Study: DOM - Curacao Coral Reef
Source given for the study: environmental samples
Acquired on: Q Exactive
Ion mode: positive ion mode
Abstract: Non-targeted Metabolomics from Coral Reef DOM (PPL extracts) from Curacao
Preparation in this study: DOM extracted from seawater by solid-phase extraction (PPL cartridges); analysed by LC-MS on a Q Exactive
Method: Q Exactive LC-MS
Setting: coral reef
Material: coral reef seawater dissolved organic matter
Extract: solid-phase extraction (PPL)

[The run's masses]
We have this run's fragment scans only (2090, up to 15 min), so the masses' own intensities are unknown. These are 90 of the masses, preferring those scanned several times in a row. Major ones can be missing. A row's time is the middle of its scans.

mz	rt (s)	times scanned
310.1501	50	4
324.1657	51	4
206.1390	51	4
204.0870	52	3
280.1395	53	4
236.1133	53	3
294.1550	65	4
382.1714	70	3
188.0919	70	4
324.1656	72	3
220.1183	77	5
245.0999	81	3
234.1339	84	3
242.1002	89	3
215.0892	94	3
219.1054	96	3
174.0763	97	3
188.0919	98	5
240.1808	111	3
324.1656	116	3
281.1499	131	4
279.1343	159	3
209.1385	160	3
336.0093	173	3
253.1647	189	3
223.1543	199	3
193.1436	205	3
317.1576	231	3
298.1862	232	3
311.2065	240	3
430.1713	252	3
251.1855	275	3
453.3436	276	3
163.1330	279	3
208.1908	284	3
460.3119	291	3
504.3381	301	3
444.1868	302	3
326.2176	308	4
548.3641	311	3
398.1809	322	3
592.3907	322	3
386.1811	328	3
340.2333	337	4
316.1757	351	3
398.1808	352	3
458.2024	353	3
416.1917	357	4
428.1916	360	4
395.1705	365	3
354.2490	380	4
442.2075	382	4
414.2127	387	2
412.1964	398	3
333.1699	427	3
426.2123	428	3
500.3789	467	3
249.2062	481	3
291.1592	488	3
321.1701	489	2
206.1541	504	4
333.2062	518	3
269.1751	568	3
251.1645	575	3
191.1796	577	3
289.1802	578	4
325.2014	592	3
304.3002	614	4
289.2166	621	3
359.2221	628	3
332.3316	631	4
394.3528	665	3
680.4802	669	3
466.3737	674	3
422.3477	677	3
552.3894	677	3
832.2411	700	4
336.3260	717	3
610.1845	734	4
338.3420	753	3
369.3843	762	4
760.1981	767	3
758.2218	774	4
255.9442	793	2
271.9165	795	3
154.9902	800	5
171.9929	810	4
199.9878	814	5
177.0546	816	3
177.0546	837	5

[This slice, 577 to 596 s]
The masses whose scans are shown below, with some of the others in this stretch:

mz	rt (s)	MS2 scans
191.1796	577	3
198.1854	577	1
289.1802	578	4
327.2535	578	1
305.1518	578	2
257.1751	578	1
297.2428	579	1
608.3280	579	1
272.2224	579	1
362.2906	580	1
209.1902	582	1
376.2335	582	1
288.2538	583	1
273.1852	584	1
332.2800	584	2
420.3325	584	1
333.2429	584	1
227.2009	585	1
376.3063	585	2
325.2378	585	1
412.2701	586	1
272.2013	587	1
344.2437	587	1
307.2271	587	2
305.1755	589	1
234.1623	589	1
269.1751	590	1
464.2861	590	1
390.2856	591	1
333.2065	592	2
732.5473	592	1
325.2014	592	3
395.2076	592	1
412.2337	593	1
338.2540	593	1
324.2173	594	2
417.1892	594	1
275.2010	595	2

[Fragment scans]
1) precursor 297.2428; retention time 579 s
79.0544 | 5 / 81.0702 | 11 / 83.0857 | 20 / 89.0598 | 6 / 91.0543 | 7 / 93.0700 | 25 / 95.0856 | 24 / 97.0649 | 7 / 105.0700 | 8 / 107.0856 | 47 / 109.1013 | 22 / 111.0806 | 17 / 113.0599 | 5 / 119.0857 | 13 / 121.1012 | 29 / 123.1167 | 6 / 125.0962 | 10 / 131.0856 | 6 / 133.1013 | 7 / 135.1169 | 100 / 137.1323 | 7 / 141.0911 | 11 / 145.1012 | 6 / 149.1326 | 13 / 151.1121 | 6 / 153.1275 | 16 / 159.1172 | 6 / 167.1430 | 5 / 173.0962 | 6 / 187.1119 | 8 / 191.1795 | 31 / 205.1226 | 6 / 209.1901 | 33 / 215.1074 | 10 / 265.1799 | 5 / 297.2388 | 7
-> The ion is C18H33O3+. Estimated probability 1.00.
Peak assignments:
209.1901 = C14H25O+
191.1795 = C14H23+
167.1430 = C11H19O+
159.1172 = C12H15+
153.1275 = C10H17O+
151.1121 = C10H15O+
149.1326 = C11H17+
145.1012 = C11H13+
141.0911 = C8H13O2+
137.1323 = C10H17+
135.1169 = C10H15+
133.1013 = C10H13+
131.0856 = C10H11+
125.0962 = C8H13O+
123.1167 = C9H15+
121.1012 = C9H13+
119.0857 = C9H11+
113.0599 = C6H9O2+
111.0806 = C7H11O+
109.1013 = C8H13+
107.0856 = C8H11+
105.0700 = C8H9+
97.0649 = C6H9O+
95.0856 = C7H11+
93.0700 = C7H9+
91.0543 = C7H7+
83.0857 = C6H11+
81.0702 = C6H9+
79.0544 = C6H7+

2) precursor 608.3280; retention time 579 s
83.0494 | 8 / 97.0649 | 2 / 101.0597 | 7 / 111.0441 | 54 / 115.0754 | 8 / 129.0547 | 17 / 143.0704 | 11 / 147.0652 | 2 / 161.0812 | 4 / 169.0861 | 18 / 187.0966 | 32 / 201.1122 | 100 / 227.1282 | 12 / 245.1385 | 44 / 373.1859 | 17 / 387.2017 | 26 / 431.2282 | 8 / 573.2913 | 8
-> Likely formula C28H46O13 ([M+NH4]+, ion C28H50NO13+). Estimated probability 0.99.
Peak assignments:
573.2913 = C28H45O12+
431.2282 = C21H35O9+
387.2017 = C19H31O8+
373.1859 = C18H29O8+
245.1385 = C12H21O5+
227.1282 = C12H19O4+
201.1122 = C10H17O4+
187.0966 = C9H15O4+
169.0861 = C9H13O3+
161.0812 = C7H13O4+
143.0704 = C7H11O3+
129.0547 = C6H9O3+
115.0754 = C6H11O2+
111.0441 = C6H7O2+
101.0597 = C5H9O2+
83.0494 = C5H7O+

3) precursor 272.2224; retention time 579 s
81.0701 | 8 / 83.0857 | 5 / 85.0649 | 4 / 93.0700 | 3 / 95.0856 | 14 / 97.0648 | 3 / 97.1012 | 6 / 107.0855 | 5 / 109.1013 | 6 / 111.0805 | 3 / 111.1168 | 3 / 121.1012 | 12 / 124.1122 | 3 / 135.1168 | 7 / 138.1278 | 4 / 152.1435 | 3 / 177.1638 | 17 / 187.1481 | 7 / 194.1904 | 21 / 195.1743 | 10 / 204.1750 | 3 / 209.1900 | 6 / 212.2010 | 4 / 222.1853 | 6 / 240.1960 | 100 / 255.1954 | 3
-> The ion is C15H30NO3+. Estimated probability 1.00.
Peak assignments:
240.1960 = C14H26NO2+
222.1853 = C14H24NO+
209.1900 = C14H25O+
195.1743 = C13H23O+
194.1904 = C13H24N+
187.1481 = C14H19+
177.1638 = C13H21+
138.1278 = C9H16N+
135.1168 = C10H15+
121.1012 = C9H13+
109.1013 = C8H13+
107.0855 = C8H11+
97.1012 = C7H13+
95.0856 = C7H11+
85.0649 = C5H9O+
83.0857 = C6H11+
81.0701 = C6H9+

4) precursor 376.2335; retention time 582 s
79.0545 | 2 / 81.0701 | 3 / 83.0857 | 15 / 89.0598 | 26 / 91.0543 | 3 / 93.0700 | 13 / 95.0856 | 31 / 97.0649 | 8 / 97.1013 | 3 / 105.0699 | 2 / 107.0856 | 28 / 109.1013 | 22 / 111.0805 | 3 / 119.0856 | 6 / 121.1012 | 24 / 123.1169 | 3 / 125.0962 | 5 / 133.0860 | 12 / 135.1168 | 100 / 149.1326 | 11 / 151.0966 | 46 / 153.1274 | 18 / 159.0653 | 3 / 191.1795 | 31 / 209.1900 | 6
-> Likely formula C18H30O7 ([M+NH4]+, ion C18H34NO7+). Estimated probability 0.84.
Peak assignments:
209.1900 = C14H25O+
191.1795 = C14H23+
153.1274 = C10H17O+
151.0966 = C6H15O4+
149.1326 = C11H17+
135.1168 = C10H15+
133.0860 = C6H13O3+
125.0962 = C8H13O+
121.1012 = C9H13+
119.0856 = C9H11+
109.1013 = C8H13+
107.0856 = C8H11+
97.0649 = C6H9O+
95.0856 = C7H11+
93.0700 = C7H9+
89.0598 = C4H9O2+
83.0857 = C6H11+

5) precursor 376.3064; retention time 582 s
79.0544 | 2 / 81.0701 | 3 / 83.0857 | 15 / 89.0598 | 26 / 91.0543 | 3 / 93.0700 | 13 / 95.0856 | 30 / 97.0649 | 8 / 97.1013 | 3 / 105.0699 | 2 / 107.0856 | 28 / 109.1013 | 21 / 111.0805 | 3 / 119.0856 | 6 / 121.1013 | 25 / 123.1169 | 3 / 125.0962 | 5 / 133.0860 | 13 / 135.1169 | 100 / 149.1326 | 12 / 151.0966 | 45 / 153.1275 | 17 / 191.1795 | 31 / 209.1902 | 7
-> Likely formula C20H38O5 ([M+NH4]+, ion C20H42NO5+). Estimated probability 0.89.
Peak assignments:
191.1795 = C14H23+
153.1275 = C10H17O+
151.0966 = C6H15O4+
149.1326 = C11H17+
135.1169 = C10H15+
125.0962 = C8H13O+
121.1013 = C9H13+
119.0856 = C9H11+
109.1013 = C8H13+
107.0856 = C8H11+
97.0649 = C6H9O+
95.0856 = C7H11+
93.0700 = C7H9+
83.0857 = C6H11+

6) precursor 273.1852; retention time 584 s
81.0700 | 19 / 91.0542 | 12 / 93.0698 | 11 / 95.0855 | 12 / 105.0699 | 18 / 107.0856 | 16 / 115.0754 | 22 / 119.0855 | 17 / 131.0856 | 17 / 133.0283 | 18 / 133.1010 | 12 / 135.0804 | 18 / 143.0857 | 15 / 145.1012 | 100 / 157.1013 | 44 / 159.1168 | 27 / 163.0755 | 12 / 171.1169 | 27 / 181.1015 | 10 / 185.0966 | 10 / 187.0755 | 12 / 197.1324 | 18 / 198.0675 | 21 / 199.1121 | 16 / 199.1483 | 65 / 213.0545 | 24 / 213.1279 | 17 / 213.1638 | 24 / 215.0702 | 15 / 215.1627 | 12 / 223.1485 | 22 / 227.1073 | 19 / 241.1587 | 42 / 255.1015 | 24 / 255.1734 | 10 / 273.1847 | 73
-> The ion is C18H25O2+. Estimated probability 0.96.
Peak assignments:
273.1847 = precursor
241.1587 = C17H21O+
223.1485 = C17H19+
213.1638 = C16H21+
213.1279 = C15H17O+
199.1483 = C15H19+
199.1121 = C14H15O+
197.1324 = C15H17+
187.0755 = C12H11O2+
185.0966 = C13H13O+
171.1169 = C13H15+
163.0755 = C10H11O2+
159.1168 = C12H15+
157.1013 = C12H13+
145.1012 = C11H13+
143.0857 = C11H11+
135.0804 = C9H11O+
133.1010 = C10H13+
133.0283 = C8H5O2+
131.0856 = C10H11+
119.0855 = C9H11+
115.0754 = C6H11O2+
107.0856 = C8H11+
105.0699 = C8H9+
95.0855 = C7H11+
93.0698 = C7H9+
91.0542 = C7H7+
81.0700 = C6H9+

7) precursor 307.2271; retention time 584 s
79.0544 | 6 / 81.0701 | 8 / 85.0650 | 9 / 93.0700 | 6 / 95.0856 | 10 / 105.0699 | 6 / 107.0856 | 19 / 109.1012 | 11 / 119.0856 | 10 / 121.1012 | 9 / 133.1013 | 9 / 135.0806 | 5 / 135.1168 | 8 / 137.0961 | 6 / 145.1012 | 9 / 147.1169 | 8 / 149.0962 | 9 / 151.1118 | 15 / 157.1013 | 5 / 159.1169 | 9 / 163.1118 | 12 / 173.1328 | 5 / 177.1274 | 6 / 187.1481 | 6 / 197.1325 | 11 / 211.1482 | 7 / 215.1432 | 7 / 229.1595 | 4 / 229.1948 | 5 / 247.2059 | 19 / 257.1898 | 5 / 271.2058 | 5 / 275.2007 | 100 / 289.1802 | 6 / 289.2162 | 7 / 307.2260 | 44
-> The ion is C19H31O3+. Estimated probability 1.00.
Peak assignments:
307.2260 = precursor
289.2162 = C19H29O2+
275.2007 = C18H27O2+
271.2058 = C19H27O+
257.1898 = C18H25O+
247.2059 = C17H27O+
229.1948 = C17H25+
229.1595 = C16H21O+
211.1482 = C16H19+
187.1481 = C14H19+
177.1274 = C12H17O+
173.1328 = C13H17+
163.1118 = C11H15O+
159.1169 = C12H15+
157.1013 = C12H13+
151.1118 = C10H15O+
149.0962 = C10H13O+
147.1169 = C11H15+
145.1012 = C11H13+
137.0961 = C9H13O+
135.1168 = C10H15+
135.0806 = C9H11O+
133.1013 = C10H13+
121.1012 = C9H13+
119.0856 = C9H11+
109.1012 = C8H13+
107.0856 = C8H11+
105.0699 = C8H9+
95.0856 = C7H11+
93.0700 = C7H9+
85.0650 = C5H9O+
81.0701 = C6H9+
79.0544 = C6H7+

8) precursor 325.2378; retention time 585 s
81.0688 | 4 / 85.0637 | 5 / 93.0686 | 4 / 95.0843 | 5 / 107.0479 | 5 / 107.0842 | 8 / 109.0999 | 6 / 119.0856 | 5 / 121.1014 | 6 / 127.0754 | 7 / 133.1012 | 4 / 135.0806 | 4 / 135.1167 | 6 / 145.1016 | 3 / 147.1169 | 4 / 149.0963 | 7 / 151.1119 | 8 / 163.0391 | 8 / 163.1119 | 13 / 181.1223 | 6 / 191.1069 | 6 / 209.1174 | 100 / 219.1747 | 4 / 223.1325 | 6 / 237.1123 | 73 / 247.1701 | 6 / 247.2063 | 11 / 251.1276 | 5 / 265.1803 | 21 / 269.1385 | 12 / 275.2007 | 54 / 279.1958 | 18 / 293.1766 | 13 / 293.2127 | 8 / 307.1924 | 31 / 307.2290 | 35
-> Likely formula C19H32O4 ([M+H]+, ion C19H33O4+). Estimated probability 0.85.
Peak assignments:
279.1958 = C17H27O3+
275.2007 = C18H27O2+
265.1803 = C16H25O3+
247.2063 = C17H27O+
247.1701 = C16H23O2+
223.1325 = C13H19O3+
219.1747 = C15H23O+
209.1174 = C12H17O3+
181.1223 = C11H17O2+
163.1119 = C11H15O+
151.1119 = C10H15O+
149.0963 = C10H13O+
135.1167 = C10H15+
127.0754 = C7H11O2+
121.1014 = C9H13+
119.0856 = C9H11+

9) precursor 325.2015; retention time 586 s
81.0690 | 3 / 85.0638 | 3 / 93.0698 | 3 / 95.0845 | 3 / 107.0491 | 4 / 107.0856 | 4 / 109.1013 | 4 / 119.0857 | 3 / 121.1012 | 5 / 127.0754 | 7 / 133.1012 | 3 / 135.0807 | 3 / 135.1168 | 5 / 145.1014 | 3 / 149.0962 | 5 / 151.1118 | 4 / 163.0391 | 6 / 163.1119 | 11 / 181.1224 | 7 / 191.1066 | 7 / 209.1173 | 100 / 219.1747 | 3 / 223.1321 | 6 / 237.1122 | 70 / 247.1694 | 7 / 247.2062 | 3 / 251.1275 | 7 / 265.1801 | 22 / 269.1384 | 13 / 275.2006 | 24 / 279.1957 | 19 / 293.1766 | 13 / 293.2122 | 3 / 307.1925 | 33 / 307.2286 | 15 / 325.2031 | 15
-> Likely formula C18H28O5 ([M+H]+, ion C18H29O5+). Estimated probability 0.86.
Peak assignments:
325.2031 = precursor
279.1957 = C17H27O3+
269.1384 = C14H21O5+
265.1801 = C16H25O3+
251.1275 = C14H19O4+
247.1694 = C16H23O2+
237.1122 = C13H17O4+
223.1321 = C13H19O3+
209.1173 = C12H17O3+
191.1066 = C12H15O2+
181.1224 = C11H17O2+
163.1119 = C11H15O+
163.0391 = C9H7O3+
151.1118 = C10H15O+
149.0962 = C10H13O+
135.1168 = C10H15+
127.0754 = C7H11O2+
121.1012 = C9H13+
107.0856 = C8H11+
107.0491 = C7H7O+

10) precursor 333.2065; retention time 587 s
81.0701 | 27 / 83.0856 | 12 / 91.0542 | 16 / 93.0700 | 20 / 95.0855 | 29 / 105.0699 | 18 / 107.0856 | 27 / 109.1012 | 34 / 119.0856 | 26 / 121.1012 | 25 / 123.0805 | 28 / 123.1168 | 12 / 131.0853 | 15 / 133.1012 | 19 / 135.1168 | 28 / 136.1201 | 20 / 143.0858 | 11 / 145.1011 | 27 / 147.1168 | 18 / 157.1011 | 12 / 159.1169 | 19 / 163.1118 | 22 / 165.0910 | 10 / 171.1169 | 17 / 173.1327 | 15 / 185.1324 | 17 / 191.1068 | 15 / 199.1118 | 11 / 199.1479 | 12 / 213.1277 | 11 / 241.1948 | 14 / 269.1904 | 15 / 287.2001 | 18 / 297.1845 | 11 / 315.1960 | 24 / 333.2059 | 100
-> The ion is C20H29O4+. Estimated probability 1.00.
Peak assignments:
333.2059 = precursor
315.1960 = C20H27O3+
297.1845 = C20H25O2+
287.2001 = C19H27O2+
269.1904 = C19H25O+
241.1948 = C18H25+
213.1277 = C15H17O+
199.1479 = C15H19+
199.1118 = C14H15O+
191.1068 = C12H15O2+
185.1324 = C14H17+
173.1327 = C13H17+
171.1169 = C13H15+
165.0910 = C10H13O2+
163.1118 = C11H15O+
159.1169 = C12H15+
157.1011 = C12H13+
147.1168 = C11H15+
145.1011 = C11H13+
143.0858 = C11H11+
135.1168 = C10H15+
133.1012 = C10H13+
131.0853 = C10H11+
123.1168 = C9H15+
123.0805 = C8H11O+
121.1012 = C9H13+
119.0856 = C9H11+
109.1012 = C8H13+
107.0856 = C8H11+
105.0699 = C8H9+
95.0855 = C7H11+
93.0700 = C7H9+
91.0542 = C7H7+
83.0856 = C6H11+
81.0701 = C6H9+

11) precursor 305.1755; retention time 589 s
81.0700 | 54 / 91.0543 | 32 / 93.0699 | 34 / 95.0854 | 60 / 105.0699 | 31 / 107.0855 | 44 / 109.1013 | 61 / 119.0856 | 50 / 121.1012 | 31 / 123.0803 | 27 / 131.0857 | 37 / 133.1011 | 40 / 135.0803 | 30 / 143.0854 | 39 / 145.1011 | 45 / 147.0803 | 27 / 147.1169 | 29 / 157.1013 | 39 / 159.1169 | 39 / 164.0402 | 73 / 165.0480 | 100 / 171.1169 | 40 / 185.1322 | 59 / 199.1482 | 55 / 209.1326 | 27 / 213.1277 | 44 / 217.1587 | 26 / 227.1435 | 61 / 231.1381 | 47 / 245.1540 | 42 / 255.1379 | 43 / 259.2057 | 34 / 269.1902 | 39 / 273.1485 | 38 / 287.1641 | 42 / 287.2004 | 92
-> Losses from the precursor: H2O to 287.1641, CH4O to 273.1485, C2H4O2 to 245.1540, C6H10O4 to 159.1169. Fragments with one fitting formula: 171.1169 C13H15+, 159.1169 C12H15+, 157.1013 C12H13+, 147.1169 C11H15+, 145.1011 C11H13+, 143.0854 C11H11+, 135.0803 C9H11O+, 133.1011 C10H13+, 131.0857 C10H11+, 123.0803 C8H11O+, 121.1012 C9H13+, 119.0856 C9H11+, 109.1013 C8H13+, 107.0855 C8H11+, 105.0699 C8H9+, 95.0854 C7H11+, 93.0699 C7H9+, 91.0543 C7H7+, 81.0700 C6H9+.

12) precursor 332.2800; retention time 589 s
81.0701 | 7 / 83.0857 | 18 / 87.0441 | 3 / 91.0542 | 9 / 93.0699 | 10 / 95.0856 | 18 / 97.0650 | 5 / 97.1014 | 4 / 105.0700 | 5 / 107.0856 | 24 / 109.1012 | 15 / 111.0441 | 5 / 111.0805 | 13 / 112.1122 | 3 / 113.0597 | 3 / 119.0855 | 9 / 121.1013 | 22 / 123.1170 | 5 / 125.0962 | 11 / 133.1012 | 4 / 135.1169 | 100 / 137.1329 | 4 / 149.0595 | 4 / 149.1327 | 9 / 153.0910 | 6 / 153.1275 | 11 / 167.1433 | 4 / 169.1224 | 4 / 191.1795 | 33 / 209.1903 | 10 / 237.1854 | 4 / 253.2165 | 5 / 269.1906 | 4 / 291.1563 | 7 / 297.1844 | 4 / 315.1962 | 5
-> Likely formula C18H34O4 ([M+NH4]+, ion C18H38NO4+). Estimated probability 0.86.
Possible structures for C18H34O4 [M+NH4]+ (probability):
CC(C)CC(C)(C#CC(C)(CC(C)C)OCCO)OCCO (0.29)
something else (0.71)
Peak assignments:
253.2165 = C16H29O2+
169.1224 = C10H17O2+
167.1433 = C11H19O+
153.1275 = C10H17O+
153.0910 = C9H13O2+
149.1327 = C11H17+
137.1329 = C10H17+
135.1169 = C10H15+
133.1012 = C10H13+
125.0962 = C8H13O+
123.1170 = C9H15+
121.1013 = C9H13+
119.0855 = C9H11+
111.0805 = C7H11O+
111.0441 = C6H7O2+
109.1012 = C8H13+
107.0856 = C8H11+
105.0700 = C8H9+
97.0650 = C6H9O+
95.0856 = C7H11+
93.0699 = C7H9+
91.0542 = C7H7+
83.0857 = C6H11+
81.0701 = C6H9+

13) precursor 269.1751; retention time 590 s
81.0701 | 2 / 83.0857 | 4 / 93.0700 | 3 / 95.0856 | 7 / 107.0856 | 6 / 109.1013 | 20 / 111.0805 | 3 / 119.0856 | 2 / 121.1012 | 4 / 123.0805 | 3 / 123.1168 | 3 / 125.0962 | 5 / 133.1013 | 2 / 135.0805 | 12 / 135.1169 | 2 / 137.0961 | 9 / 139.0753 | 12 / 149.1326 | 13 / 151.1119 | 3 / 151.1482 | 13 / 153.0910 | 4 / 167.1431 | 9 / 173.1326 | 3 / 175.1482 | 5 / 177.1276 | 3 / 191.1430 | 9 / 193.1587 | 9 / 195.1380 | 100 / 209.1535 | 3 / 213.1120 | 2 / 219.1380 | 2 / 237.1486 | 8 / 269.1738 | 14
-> Likely formula C15H24O4 ([M+H]+, ion C15H25O4+). Estimated probability 0.91.
Peak assignments:
269.1738 = precursor
237.1486 = C14H21O3+
195.1380 = C12H19O2+
193.1587 = C13H21O+
191.1430 = C13H19O+
175.1482 = C13H19+
167.1431 = C11H19O+
151.1482 = C11H19+
149.1326 = C11H17+
139.0753 = C8H11O2+
137.0961 = C9H13O+
135.0805 = C9H11O+
125.0962 = C8H13O+
109.1013 = C8H13+
107.0856 = C8H11+
95.0856 = C7H11+

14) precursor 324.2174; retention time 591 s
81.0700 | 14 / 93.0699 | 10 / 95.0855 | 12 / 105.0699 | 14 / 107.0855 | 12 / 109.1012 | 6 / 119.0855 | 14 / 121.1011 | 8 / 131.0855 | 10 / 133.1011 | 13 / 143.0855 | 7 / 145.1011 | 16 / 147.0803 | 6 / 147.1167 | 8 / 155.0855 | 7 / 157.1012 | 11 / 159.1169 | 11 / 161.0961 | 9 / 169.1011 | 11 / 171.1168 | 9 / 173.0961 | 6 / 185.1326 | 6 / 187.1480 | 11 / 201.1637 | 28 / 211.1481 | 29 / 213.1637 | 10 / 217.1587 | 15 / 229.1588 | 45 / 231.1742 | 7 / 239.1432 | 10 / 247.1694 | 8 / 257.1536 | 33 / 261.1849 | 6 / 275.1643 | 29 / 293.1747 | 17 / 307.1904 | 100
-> Likely formula C18H26O4 ([M+NH4]+, ion C18H30NO4+). Estimated probability 0.99.
Possible structures for C18H26O4 [M+NH4]+ (probability):
COC(=O)CCC1(C)C(C)CCC23COC(=O)C2=CCCC31 (0.10)
COC(=O)C1CC2C(=CCC3C(C)(C)CCCC23C)C(=O)O1 (0.06)
something else (0.84)
Peak assignments:
307.1904 = C18H27O4+
293.1747 = C17H25O4+
275.1643 = C17H23O3+
261.1849 = C17H25O2+
257.1536 = C17H21O2+
247.1694 = C16H23O2+
239.1432 = C17H19O+
231.1742 = C16H23O+
229.1588 = C16H21O+
217.1587 = C15H21O+
213.1637 = C16H21+
211.1481 = C16H19+
201.1637 = C15H21+
187.1480 = C14H19+
173.0961 = C12H13O+
171.1168 = C13H15+
169.1011 = C13H13+
161.0961 = C11H13O+
159.1169 = C12H15+
157.1012 = C12H13+
155.0855 = C12H11+
147.1167 = C11H15+
147.0803 = C10H11O+
145.1011 = C11H13+
143.0855 = C11H11+
133.1011 = C10H13+
131.0855 = C10H11+
121.1011 = C9H13+
119.0855 = C9H11+
109.1012 = C8H13+
107.0855 = C8H11+
105.0699 = C8H9+
95.0855 = C7H11+
93.0699 = C7H9+
81.0700 = C6H9+

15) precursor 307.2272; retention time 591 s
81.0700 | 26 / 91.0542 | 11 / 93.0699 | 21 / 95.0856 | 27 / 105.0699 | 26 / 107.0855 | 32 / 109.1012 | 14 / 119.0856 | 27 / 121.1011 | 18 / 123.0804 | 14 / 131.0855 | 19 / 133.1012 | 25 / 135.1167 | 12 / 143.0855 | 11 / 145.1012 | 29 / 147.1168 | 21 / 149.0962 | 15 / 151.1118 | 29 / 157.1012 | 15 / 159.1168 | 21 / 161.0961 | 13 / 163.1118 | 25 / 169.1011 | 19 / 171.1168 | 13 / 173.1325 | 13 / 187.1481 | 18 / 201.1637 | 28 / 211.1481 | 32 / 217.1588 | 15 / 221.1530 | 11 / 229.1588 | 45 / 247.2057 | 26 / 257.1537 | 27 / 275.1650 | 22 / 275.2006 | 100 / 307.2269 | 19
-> Appears at about the same time as scan 8, and the two masses fit one molecule, C19H32O4, as [M+H]+ there and [M+H-H2O]+ here. The ion is then C19H31O3+.
Possible structures for C19H30O3 [M+H]+ (probability):
Oxandrolone, CC12COC(=O)CC1CCC1C2CCC2(C)C1CCC2(C)O (0.40)
CC12CCC(=O)OC1CCC1C2CCC2(C)C1CCC2(C)O (0.16)
16-alpha-hydroxyandrosterone, CC12CCC3C(CCC4CC(O)CCC43C)C1CC(O)C2=O (0.03)
CC1(O)CCC2C3CCC4OC(=O)CCCC4C3CCC21C (0.03)
something else (0.38)
Peak assignments:
307.2269 = precursor
275.2006 = C18H27O2+
247.2057 = C17H27O+
229.1588 = C16H21O+
221.1530 = C14H21O2+
217.1588 = C15H21O+
211.1481 = C16H19+
201.1637 = C15H21+
187.1481 = C14H19+
173.1325 = C13H17+
163.1118 = C11H15O+
161.0961 = C11H13O+
159.1168 = C12H15+
157.1012 = C12H13+
151.1118 = C10H15O+
149.0962 = C10H13O+
147.1168 = C11H15+
145.1012 = C11H13+
143.0855 = C11H11+
135.1167 = C10H15+
133.1012 = C10H13+
131.0855 = C10H11+
123.0804 = C8H11O+
121.1011 = C9H13+
119.0856 = C9H11+
109.1012 = C8H13+
107.0855 = C8H11+
105.0699 = C8H9+
95.0856 = C7H11+
93.0699 = C7H9+
91.0542 = C7H7+
81.0700 = C6H9+

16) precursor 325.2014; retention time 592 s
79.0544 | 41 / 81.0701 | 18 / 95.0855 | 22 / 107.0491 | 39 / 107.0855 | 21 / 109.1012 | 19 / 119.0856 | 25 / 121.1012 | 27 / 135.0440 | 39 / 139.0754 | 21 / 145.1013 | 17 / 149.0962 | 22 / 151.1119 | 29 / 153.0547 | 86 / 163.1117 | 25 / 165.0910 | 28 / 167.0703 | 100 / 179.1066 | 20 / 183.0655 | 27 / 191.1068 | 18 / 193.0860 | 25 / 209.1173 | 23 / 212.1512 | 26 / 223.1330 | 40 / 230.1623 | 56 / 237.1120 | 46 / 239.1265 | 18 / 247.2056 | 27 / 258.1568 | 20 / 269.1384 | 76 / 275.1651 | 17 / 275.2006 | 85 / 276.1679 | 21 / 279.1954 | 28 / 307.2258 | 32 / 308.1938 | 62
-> Likely formula C18H28O5 ([M+H]+, ion C18H29O5+). Estimated probability 0.84.
Peak assignments:
279.1954 = C17H27O3+
275.1651 = C17H23O3+
269.1384 = C14H21O5+
247.2056 = C17H27O+
237.1120 = C13H17O4+
223.1330 = C13H19O3+
209.1173 = C12H17O3+
193.0860 = C11H13O3+
191.1068 = C12H15O2+
183.0655 = C9H11O4+
179.1066 = C11H15O2+
167.0703 = C9H11O3+
165.0910 = C10H13O2+
163.1117 = C11H15O+
153.0547 = C8H9O3+
151.1119 = C10H15O+
149.0962 = C10H13O+
145.1013 = C11H13+
139.0754 = C8H11O2+
135.0440 = C8H7O2+
121.1012 = C9H13+
119.0856 = C9H11+
109.1012 = C8H13+
107.0855 = C8H11+
107.0491 = C7H7O+
95.0855 = C7H11+
81.0701 = C6H9+
79.0544 = C6H7+

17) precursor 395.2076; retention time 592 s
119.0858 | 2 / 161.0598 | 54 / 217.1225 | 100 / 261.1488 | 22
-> Tentative composition C21H31O7+. Another ion of the same compound would help confirm this. Estimated probability 0.75.
Peak assignments:
261.1488 = C16H21O3+
217.1225 = C14H17O2+
161.0598 = C10H9O2+

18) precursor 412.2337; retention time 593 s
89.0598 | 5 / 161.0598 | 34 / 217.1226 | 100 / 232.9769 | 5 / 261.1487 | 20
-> Likely formula C21H30O7 ([M+NH4]+, ion C21H34NO7+). Estimated probability 0.83.
Peak assignments:
261.1487 = C16H21O3+
217.1226 = C14H17O2+
161.0598 = C10H9O2+
89.0598 = C4H9O2+

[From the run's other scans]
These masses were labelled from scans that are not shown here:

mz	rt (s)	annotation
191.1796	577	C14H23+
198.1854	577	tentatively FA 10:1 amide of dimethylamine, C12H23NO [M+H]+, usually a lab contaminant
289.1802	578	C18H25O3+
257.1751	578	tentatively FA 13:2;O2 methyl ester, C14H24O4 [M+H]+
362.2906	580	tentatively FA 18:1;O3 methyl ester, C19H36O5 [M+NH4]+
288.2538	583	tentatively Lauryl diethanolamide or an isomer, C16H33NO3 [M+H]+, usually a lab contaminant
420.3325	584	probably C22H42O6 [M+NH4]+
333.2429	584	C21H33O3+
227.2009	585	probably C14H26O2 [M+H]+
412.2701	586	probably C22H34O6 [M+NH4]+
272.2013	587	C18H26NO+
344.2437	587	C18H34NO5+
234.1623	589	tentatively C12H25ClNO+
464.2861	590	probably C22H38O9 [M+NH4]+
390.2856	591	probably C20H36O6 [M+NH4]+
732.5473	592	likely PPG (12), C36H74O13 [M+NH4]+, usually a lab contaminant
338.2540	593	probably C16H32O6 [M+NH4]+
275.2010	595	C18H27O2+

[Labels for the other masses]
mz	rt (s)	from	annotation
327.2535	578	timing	probably [M+H-H2O]+ of the molecule that gives 362.2906 (tentatively FA 18:1;O3 methyl ester)
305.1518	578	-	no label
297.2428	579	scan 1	C18H33O3+
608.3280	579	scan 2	probably C28H46O13 [M+NH4]+
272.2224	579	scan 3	C15H30NO3+
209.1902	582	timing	probably [M+H-H2O]+ of the molecule that gives 227.2009 (C14H26O2)
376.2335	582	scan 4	probably C18H30O7 [M+NH4]+
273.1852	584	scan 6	C18H25O2+
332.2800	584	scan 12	probably C18H34O4 [M+NH4]+
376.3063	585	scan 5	probably C20H38O5 [M+NH4]+
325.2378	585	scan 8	probably C19H32O4 [M+H]+
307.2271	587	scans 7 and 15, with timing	probably [M+H-H2O]+ of the molecule that gives 325.2378 (C19H32O4)
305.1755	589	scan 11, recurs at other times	no label (perhaps background, or a peak's tail)
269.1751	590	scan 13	probably C15H24O4 [M+H]+
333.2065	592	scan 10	C20H29O4+
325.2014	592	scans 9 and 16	probably C18H28O5 [M+H]+
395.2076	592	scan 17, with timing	probably [M+H]+ of the molecule that gives 412.2337 (C21H30O7)
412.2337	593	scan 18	probably C21H30O7 [M+NH4]+
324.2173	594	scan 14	probably C18H26O4 [M+NH4]+
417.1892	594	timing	probably [M+Na]+ of the molecule that gives 412.2337 (C21H30O7)

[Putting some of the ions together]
- At 580 s, 2 masses probably come from one molecule, tentatively FA 18:1;O3 methyl ester (C19H36O5): 362.2906 [M+NH4]+ and 327.2535 [M+H-H2O]+.
- At 585 s, 2 masses probably come from one molecule, C14H26O2: 227.2009 [M+H]+ and 209.1902 [M+H-H2O]+.
- At 585 s, 2 masses probably come from one molecule, C19H32O4: 325.2378 [M+H]+ and 307.2271 [M+H-H2O]+.
- At 593 s, 3 masses probably come from one molecule, C21H30O7: 412.2337 [M+NH4]+, 395.2076 [M+H]+ and 417.1892 [M+Na]+.